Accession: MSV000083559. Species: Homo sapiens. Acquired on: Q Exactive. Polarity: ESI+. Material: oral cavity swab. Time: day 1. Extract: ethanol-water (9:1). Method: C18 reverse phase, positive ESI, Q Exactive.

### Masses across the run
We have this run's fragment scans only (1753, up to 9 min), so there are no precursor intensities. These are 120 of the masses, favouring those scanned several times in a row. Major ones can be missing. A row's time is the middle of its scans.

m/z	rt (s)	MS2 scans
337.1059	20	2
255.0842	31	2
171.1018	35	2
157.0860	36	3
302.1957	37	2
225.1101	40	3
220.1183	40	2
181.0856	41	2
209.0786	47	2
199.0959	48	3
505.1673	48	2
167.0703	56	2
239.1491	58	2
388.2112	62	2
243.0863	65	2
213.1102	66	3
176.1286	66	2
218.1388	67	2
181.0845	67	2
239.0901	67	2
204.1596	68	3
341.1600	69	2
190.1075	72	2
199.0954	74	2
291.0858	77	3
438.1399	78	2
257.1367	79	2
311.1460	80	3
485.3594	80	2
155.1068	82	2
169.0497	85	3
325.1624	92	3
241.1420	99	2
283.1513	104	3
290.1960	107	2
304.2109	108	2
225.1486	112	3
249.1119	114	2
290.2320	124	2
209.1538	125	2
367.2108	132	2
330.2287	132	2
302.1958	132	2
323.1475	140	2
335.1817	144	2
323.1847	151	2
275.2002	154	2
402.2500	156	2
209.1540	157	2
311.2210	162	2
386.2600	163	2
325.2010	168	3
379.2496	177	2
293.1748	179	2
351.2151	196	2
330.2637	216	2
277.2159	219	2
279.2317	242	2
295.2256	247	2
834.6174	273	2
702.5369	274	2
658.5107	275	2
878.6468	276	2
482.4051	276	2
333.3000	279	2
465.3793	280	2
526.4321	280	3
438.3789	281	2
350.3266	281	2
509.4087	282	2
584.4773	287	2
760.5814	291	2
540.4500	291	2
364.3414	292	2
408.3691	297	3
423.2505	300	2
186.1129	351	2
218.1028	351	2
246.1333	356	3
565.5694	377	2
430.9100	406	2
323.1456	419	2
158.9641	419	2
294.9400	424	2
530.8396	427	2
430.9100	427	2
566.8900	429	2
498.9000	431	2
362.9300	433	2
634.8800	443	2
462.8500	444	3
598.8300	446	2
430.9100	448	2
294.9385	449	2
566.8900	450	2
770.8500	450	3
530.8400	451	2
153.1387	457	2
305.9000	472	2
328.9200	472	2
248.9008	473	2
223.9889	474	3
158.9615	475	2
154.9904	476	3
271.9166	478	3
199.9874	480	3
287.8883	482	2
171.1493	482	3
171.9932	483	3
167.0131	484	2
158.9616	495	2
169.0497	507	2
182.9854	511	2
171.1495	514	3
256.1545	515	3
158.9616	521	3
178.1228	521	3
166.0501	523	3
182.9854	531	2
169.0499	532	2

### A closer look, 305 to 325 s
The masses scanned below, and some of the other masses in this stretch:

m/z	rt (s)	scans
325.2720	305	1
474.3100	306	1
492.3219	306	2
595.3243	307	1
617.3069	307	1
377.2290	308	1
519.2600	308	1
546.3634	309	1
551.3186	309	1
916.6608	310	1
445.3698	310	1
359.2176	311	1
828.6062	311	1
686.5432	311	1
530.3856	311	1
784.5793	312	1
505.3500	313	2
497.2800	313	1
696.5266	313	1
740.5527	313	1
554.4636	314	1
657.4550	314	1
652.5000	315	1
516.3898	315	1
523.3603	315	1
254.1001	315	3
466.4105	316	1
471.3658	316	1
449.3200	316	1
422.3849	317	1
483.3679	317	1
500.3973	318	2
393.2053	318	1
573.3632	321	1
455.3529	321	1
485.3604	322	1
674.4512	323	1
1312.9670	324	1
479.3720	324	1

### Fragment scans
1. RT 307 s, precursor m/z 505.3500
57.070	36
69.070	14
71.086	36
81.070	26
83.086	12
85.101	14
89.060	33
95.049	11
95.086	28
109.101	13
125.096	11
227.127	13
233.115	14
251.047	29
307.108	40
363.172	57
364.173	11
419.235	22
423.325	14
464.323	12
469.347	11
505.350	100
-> Ion formula probably C30H49O6+. A better scan would help confirm this.
Peak assignments: 505.350 C30H49O6+ precursor; 423.325 C29H43O2+; 227.127 C12H19O4+; 125.096 C8H13O+; 109.101 C8H13+; 95.086 C7H11+; 95.049 C6H7O+; 85.101 C6H13+; 83.086 C6H11+; 81.070 C6H9+; 71.086 C5H11+; 69.070 C5H9+; 57.070 C4H9+

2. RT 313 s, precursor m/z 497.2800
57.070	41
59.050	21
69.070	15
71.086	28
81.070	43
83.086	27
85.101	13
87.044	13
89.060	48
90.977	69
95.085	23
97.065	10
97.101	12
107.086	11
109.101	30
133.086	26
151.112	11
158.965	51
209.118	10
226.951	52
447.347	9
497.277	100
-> Likely formula C28H43O4P ([M+Na]+, ion C28H43NaO4P+). This ion alone may not settle the call.
Peak assignments: 497.277 C28H43NaO4P+ precursor; 151.112 C10H15O+; 109.101 C8H13+; 107.086 C8H11+; 97.101 C7H13+; 97.065 C6H9O+; 95.085 C7H11+; 85.101 C6H13+; 83.086 C6H11+; 81.070 C6H9+; 71.086 C5H11+; 69.070 C5H9+; 59.050 C3H7O+; 57.070 C4H9+

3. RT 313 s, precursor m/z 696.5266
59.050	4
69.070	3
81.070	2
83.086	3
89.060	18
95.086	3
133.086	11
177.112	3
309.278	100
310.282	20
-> [M+NH4]+ of C36H70O11; a weak lead is CCCCCCCCC=CCCCCCCCC(=O)OCCOCCOCCOCCOCCOCCOCCOCCOCCO or something close to it. Likely class: Fatty Acyls.
Peak assignments: 309.278 C20H37O2+; 133.086 C6H13O3+; 89.060 C4H9O2+; 59.050 C3H7O+

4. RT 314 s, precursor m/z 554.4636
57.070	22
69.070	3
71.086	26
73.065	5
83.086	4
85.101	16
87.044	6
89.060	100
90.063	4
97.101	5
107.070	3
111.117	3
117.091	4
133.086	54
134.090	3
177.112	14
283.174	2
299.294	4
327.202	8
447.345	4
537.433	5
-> [M+NH4]+ of C29H60O8; a weak lead is CCCCCCCCCCCCCCCOCCOCCOCCOCCOCCOCCOCCO or something close to it. Likely class: Organooxygen compounds.
Peak assignments: 327.202 C14H31O8+; 97.101 C7H13+; 87.044 C4H7O2+; 85.101 C6H13+; 83.086 C6H11+; 73.065 C4H9O+; 71.086 C5H11+; 57.070 C4H9+

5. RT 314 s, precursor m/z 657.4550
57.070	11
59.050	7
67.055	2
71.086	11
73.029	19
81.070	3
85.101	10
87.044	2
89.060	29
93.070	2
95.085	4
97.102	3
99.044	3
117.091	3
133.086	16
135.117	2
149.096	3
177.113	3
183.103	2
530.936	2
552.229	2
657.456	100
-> Ion formula probably C36H65O10+. This ion alone may not settle the call.
Peak assignments: 657.456 C36H65O10+ precursor; 149.096 C10H13O+; 135.117 C10H15+; 117.091 C6H13O2+; 99.044 C5H7O2+; 97.102 C7H13+; 95.085 C7H11+; 93.070 C7H9+; 87.044 C4H7O2+; 85.101 C6H13+; 81.070 C6H9+; 73.029 C3H5O2+; 71.086 C5H11+; 67.055 C5H7+; 59.050 C3H7O+; 57.070 C4H9+

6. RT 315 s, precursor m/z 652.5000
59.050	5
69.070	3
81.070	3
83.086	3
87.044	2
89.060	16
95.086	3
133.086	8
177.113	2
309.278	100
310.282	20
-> [M+NH4]+ of C34H66O10; a weak lead is CCCCCCCCC=CCCCCCCCC(=O)OCCOCCOCCOCCOCCOCCOCCOCCO or something close to it. Likely class: Fatty Acyls.
Peak assignments: 309.278 C20H37O2+; 59.050 C3H7O+

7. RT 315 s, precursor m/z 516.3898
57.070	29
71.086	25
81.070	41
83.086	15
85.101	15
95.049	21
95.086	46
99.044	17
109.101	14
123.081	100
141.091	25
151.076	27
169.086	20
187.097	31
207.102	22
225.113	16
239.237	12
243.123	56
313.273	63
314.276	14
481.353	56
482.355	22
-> Ion formula probably C28H54NO7+.
Peak assignments: 481.353 C28H49O6+ (loss of H2O + NH3); 313.273 C19H37O3+; 243.123 C12H19O5+; 239.237 C16H31O+; 225.113 C12H17O4+; 207.102 C12H15O3+; 187.097 C9H15O4+; 169.086 C9H13O3+; 151.076 C9H11O2+; 141.091 C8H13O2+; 109.101 C8H13+; 99.044 C5H7O2+; 95.086 C7H11+; 95.049 C6H7O+; 85.101 C6H13+; 83.086 C6H11+; 81.070 C6H9+; 71.086 C5H11+; 57.070 C4H9+

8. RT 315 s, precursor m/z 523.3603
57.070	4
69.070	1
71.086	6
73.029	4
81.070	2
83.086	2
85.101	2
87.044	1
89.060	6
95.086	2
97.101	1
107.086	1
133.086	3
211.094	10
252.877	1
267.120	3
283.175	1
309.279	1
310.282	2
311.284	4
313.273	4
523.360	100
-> Ion formula probably C28H52NaO7+.
Peak assignments: 523.360 C28H52NaO7+ precursor; 313.273 C19H37O3+; 309.279 C20H37O2+; 283.175 C12H27O7+; 267.120 C12H20NaO5+; 211.094 C9H16NaO4+; 107.086 C8H11+; 97.101 C7H13+; 95.086 C7H11+; 87.044 C4H7O2+; 85.101 C6H13+; 83.086 C6H11+; 81.070 C6H9+; 73.029 C3H5O2+; 71.086 C5H11+; 69.070 C5H9+; 57.070 C4H9+

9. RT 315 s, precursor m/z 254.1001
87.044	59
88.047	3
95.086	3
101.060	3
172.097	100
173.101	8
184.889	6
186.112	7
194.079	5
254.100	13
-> Tentatively 2-[acetyl(2-acetyloxyethyl)amino]ethyl acetate, CC(=O)OCCN(CCOC(C)=O)C(C)=O (C10H17NO5, [M+Na]+). Likely class: Carboxylic acids and derivatives.
Possible structures for C10H17NO5 [M+Na]+ (probability): 2-[acetyl(2-acetyloxyethyl)amino]ethyl acetate, CC(=O)OCCN(CCOC(C)=O)C(C)=O 65%; none of these 35%
Peak assignments: 254.100 C10H17NNaO5+ precursor; 194.079 C8H13NNaO3+ (loss of C2H4O2); 186.112 C9H16NO3+ (loss of CHNaO2); 172.097 C8H14NO3+ (loss of C2H3NaO2); 87.044 C4H7O2+

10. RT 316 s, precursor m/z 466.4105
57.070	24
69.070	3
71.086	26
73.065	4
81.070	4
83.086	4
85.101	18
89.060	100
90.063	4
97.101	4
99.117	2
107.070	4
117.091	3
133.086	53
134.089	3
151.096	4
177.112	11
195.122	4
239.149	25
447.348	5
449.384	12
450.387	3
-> [M+NH4]+ of C25H52O6; a weak lead is CCCCCCCCCCCCCCCOCCOCCOCCOCCOCCO or something close to it. Likely class: Organooxygen compounds.
Peak assignments: 449.384 C25H53O6+ (loss of NH3); 239.149 C10H23O6+; 151.096 C6H15O4+; 85.101 C6H13+; 83.086 C6H11+; 73.065 C4H9O+; 71.086 C5H11+; 57.070 C4H9+

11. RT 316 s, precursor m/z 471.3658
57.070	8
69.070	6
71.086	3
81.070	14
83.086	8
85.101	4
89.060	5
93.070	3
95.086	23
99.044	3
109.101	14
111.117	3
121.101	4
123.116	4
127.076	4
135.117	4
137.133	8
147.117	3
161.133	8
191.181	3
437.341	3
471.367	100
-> Elutes with scan 10, and together they fit one molecule, C25H52O6, as [M+NH4]+ there and [M+Na]+ here. [M+Na]+ of C25H52O6; a weak lead is CCCCCCCCCCCCCCCOCCOCCOCCOCCOCCO or something close to it. This ion alone may not settle the call.
Peak assignments: 471.367 C25H52NaO6+ precursor; 191.181 C14H23+; 161.133 C12H17+; 147.117 C11H15+; 137.133 C10H17+; 135.117 C10H15+; 127.076 C7H11O2+; 123.116 C9H15+; 121.101 C9H13+; 111.117 C8H15+; 109.101 C8H13+; 99.044 C5H7O2+; 95.086 C7H11+; 93.070 C7H9+; 85.101 C6H13+; 83.086 C6H11+; 81.070 C6H9+; 71.086 C5H11+; 69.070 C5H9+; 57.070 C4H9+

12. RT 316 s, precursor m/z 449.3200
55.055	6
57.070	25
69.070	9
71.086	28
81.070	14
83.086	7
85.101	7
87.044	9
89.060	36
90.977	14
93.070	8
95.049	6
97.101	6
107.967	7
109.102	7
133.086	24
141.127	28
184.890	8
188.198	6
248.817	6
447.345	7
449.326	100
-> Fragments with one fitting formula: 109.102 C8H13+, 97.101 C7H13+, 93.070 C7H9+, 89.060 C4H9O2+, 87.044 C4H7O2+, 85.101 C6H13+, 83.086 C6H11+, 81.070 C6H9+, 71.086 C5H11+, 69.070 C5H9+, 57.070 C4H9+, 55.055 C4H7+. Often a marker: 89.060 (polyethylene glycol unit); isomers are possible.

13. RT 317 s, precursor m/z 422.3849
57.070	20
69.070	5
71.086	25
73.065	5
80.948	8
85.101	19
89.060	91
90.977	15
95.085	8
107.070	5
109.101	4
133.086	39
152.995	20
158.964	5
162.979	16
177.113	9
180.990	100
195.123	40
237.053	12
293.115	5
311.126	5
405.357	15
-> Likely formula C23H48O5 ([M+NH4]+, ion C23H52NO5+).
Possible structures for C23H48O5 [M+NH4]+ (probability): 2-[2-[2-(2-pentadecoxyethoxy)ethoxy]ethoxy]ethanol, CCCCCCCCCCCCCCCOCCOCCOCCOCCO 42%; none of these 58%
Peak assignments: 405.357 C23H49O5+ (loss of NH3); 195.123 C8H19O5+; 107.070 C4H11O3+; 95.085 C7H11+; 85.101 C6H13+; 73.065 C4H9O+; 71.086 C5H11+; 69.070 C5H9+; 57.070 C4H9+

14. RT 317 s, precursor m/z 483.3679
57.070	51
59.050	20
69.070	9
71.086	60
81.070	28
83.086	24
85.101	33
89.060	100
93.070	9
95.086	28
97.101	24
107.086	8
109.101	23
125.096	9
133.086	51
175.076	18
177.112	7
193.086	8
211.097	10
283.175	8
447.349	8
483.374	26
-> Ion formula probably C28H51O6+. This ion alone may not settle the call.
Peak assignments: 447.349 C28H47O4+ (loss of 2 H2O); 211.097 C11H15O4+; 193.086 C11H13O3+; 175.076 C11H11O2+; 125.096 C8H13O+; 109.101 C8H13+; 107.086 C8H11+; 97.101 C7H13+; 95.086 C7H11+; 93.070 C7H9+; 85.101 C6H13+; 83.086 C6H11+; 81.070 C6H9+; 71.086 C5H11+; 69.070 C5H9+; 59.050 C3H7O+; 57.070 C4H9+

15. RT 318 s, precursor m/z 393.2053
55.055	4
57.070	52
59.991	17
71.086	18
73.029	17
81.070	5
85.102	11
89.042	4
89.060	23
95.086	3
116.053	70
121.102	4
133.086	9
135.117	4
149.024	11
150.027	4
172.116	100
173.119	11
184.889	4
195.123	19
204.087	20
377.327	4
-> Likely formula C18H36N2OS3 ([M+H]+, ion C18H37N2OS3+). A better scan would help confirm this.
Possible structures for C18H36N2OS3 [M+H]+ (probability): CCCCN(CCCC)C(=O)SSC(=S)N(CCCC)CCCC (in silico) 12%; none of these 88%
Peak assignments: 204.087 C9H18NS2+; 172.116 C9H18NS+; 135.117 C10H15+; 121.102 C9H13+; 116.053 C5H10NS+; 85.102 C6H13+; 81.070 C6H9+; 71.086 C5H11+; 59.991 CH2NS+; 57.070 C4H9+; 55.055 C4H7+

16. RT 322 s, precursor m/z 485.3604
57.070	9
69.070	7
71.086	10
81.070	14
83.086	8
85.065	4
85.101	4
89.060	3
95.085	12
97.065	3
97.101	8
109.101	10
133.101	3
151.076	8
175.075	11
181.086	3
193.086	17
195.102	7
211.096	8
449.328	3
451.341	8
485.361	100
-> Ion formula probably C31H49O4+. A better scan would help confirm this.
Peak assignments: 485.361 C31H49O4+ precursor; 211.096 C11H15O4+; 195.102 C11H15O3+; 193.086 C11H13O3+; 181.086 C10H13O3+; 175.075 C11H11O2+; 151.076 C9H11O2+; 133.101 C10H13+; 109.101 C8H13+; 97.101 C7H13+; 97.065 C6H9O+; 95.085 C7H11+; 85.101 C6H13+; 85.065 C5H9O+; 83.086 C6H11+; 81.070 C6H9+; 71.086 C5H11+; 69.070 C5H9+; 57.070 C4H9+

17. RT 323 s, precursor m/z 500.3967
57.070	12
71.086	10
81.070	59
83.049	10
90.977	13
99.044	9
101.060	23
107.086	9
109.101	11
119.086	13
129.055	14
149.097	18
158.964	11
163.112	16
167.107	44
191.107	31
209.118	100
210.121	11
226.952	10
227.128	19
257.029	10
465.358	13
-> Likely formula C28H50O6 ([M+NH4]+, ion C28H54NO6+). A better scan would help confirm this.
Peak assignments: 465.358 C28H49O5+ (loss of H2O + NH3); 227.128 C12H19O4+; 209.118 C12H17O3+; 191.107 C12H15O2+; 167.107 C10H15O2+; 163.112 C11H15O+; 149.097 C10H13O+; 129.055 C6H9O3+; 119.086 C9H11+; 109.101 C8H13+; 107.086 C8H11+; 101.060 C5H9O2+; 99.044 C5H7O2+; 83.049 C5H7O+; 81.070 C6H9+; 71.086 C5H11+; 57.070 C4H9+

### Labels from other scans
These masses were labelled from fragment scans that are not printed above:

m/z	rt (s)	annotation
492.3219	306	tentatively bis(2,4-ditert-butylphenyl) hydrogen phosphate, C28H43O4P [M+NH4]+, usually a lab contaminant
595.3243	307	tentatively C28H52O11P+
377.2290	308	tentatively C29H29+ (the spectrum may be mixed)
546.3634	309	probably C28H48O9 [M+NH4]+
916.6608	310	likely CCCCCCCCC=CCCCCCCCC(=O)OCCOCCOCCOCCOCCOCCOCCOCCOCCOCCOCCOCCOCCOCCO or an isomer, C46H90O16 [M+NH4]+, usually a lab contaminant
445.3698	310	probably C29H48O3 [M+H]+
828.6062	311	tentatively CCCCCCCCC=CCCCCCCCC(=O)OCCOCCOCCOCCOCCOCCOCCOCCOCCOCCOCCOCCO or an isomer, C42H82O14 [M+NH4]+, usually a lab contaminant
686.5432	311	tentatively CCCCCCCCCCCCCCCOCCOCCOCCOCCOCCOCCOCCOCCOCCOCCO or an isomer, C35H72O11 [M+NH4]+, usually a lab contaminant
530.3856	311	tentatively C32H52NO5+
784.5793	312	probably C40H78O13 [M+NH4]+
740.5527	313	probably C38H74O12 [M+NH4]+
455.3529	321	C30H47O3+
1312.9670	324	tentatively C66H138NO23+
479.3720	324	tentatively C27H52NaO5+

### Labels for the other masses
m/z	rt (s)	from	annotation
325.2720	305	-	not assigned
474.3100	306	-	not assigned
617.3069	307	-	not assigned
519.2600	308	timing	probably [M+2Na-H]+ of the molecule that gives 492.3219 (C28H43O4P), usually a lab contaminant
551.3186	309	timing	probably [M+Na]+ of the molecule that gives 546.3634 (C28H48O9)
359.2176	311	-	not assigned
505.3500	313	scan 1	tentatively C30H49O6+
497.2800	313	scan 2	probably C28H43O4P [M+Na]+
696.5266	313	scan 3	tentatively CCCCCCCCC=CCCCCCCCC(=O)OCCOCCOCCOCCOCCOCCOCCOCCOCCO or an isomer, C36H70O11 [M+NH4]+, usually a lab contaminant
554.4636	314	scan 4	tentatively CCCCCCCCCCCCCCCOCCOCCOCCOCCOCCOCCOCCO or an isomer, C29H60O8 [M+NH4]+, usually a lab contaminant
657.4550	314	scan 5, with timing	tentatively C36H65O10+, though it may just be [M+Na]+ of the molecule that gives 652.5000 (C34H66O10), usually a lab contaminant
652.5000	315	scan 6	tentatively CCCCCCCCC=CCCCCCCCC(=O)OCCOCCOCCOCCOCCOCCOCCOCCO or an isomer, C34H66O10 [M+NH4]+, usually a lab contaminant
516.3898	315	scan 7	tentatively C28H54NO7+
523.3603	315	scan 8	tentatively C28H52NaO7+
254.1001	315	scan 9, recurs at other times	tentatively 2-[acetyl(2-acetyloxyethyl)amino]ethyl acetate, C10H17NO5 [M+Na]+, usually a lab contaminant (perhaps background, or a peak's tail)
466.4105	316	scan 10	tentatively CCCCCCCCCCCCCCCOCCOCCOCCOCCOCCO or an isomer, C25H52O6 [M+NH4]+, usually a lab contaminant
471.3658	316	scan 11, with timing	probably [M+Na]+ of the molecule that gives 466.4105 (tentatively CCCCCCCCCCCCCCCOCCOCCOCCOCCOCCO or an isomer), usually a lab contaminant
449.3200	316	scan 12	not assigned
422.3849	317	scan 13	probably C23H48O5 [M+NH4]+
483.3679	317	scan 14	tentatively C28H51O6+
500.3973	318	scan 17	probably C28H50O6 [M+NH4]+
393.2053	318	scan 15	probably C18H36N2OS3 [M+H]+
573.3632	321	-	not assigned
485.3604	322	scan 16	tentatively C31H49O4+
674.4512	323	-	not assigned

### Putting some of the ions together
- At 306 s, 2 masses probably come from one molecule, tentatively bis(2,4-ditert-butylphenyl) hydrogen phosphate (C28H43O4P), usually a lab contaminant: 492.3219 [M+NH4]+ and 519.2600 [M+2Na-H]+.
- At 309 s, 2 masses probably come from one molecule, C28H48O9: 546.3634 [M+NH4]+ and 551.3186 [M+Na]+.
- At 316 s, 2 masses probably come from one molecule, tentatively CCCCCCCCCCCCCCCOCCOCCOCCOCCOCCO or an isomer (C25H52O6), usually a lab contaminant: 466.4105 [M+NH4]+ and 471.3658 [M+Na]+.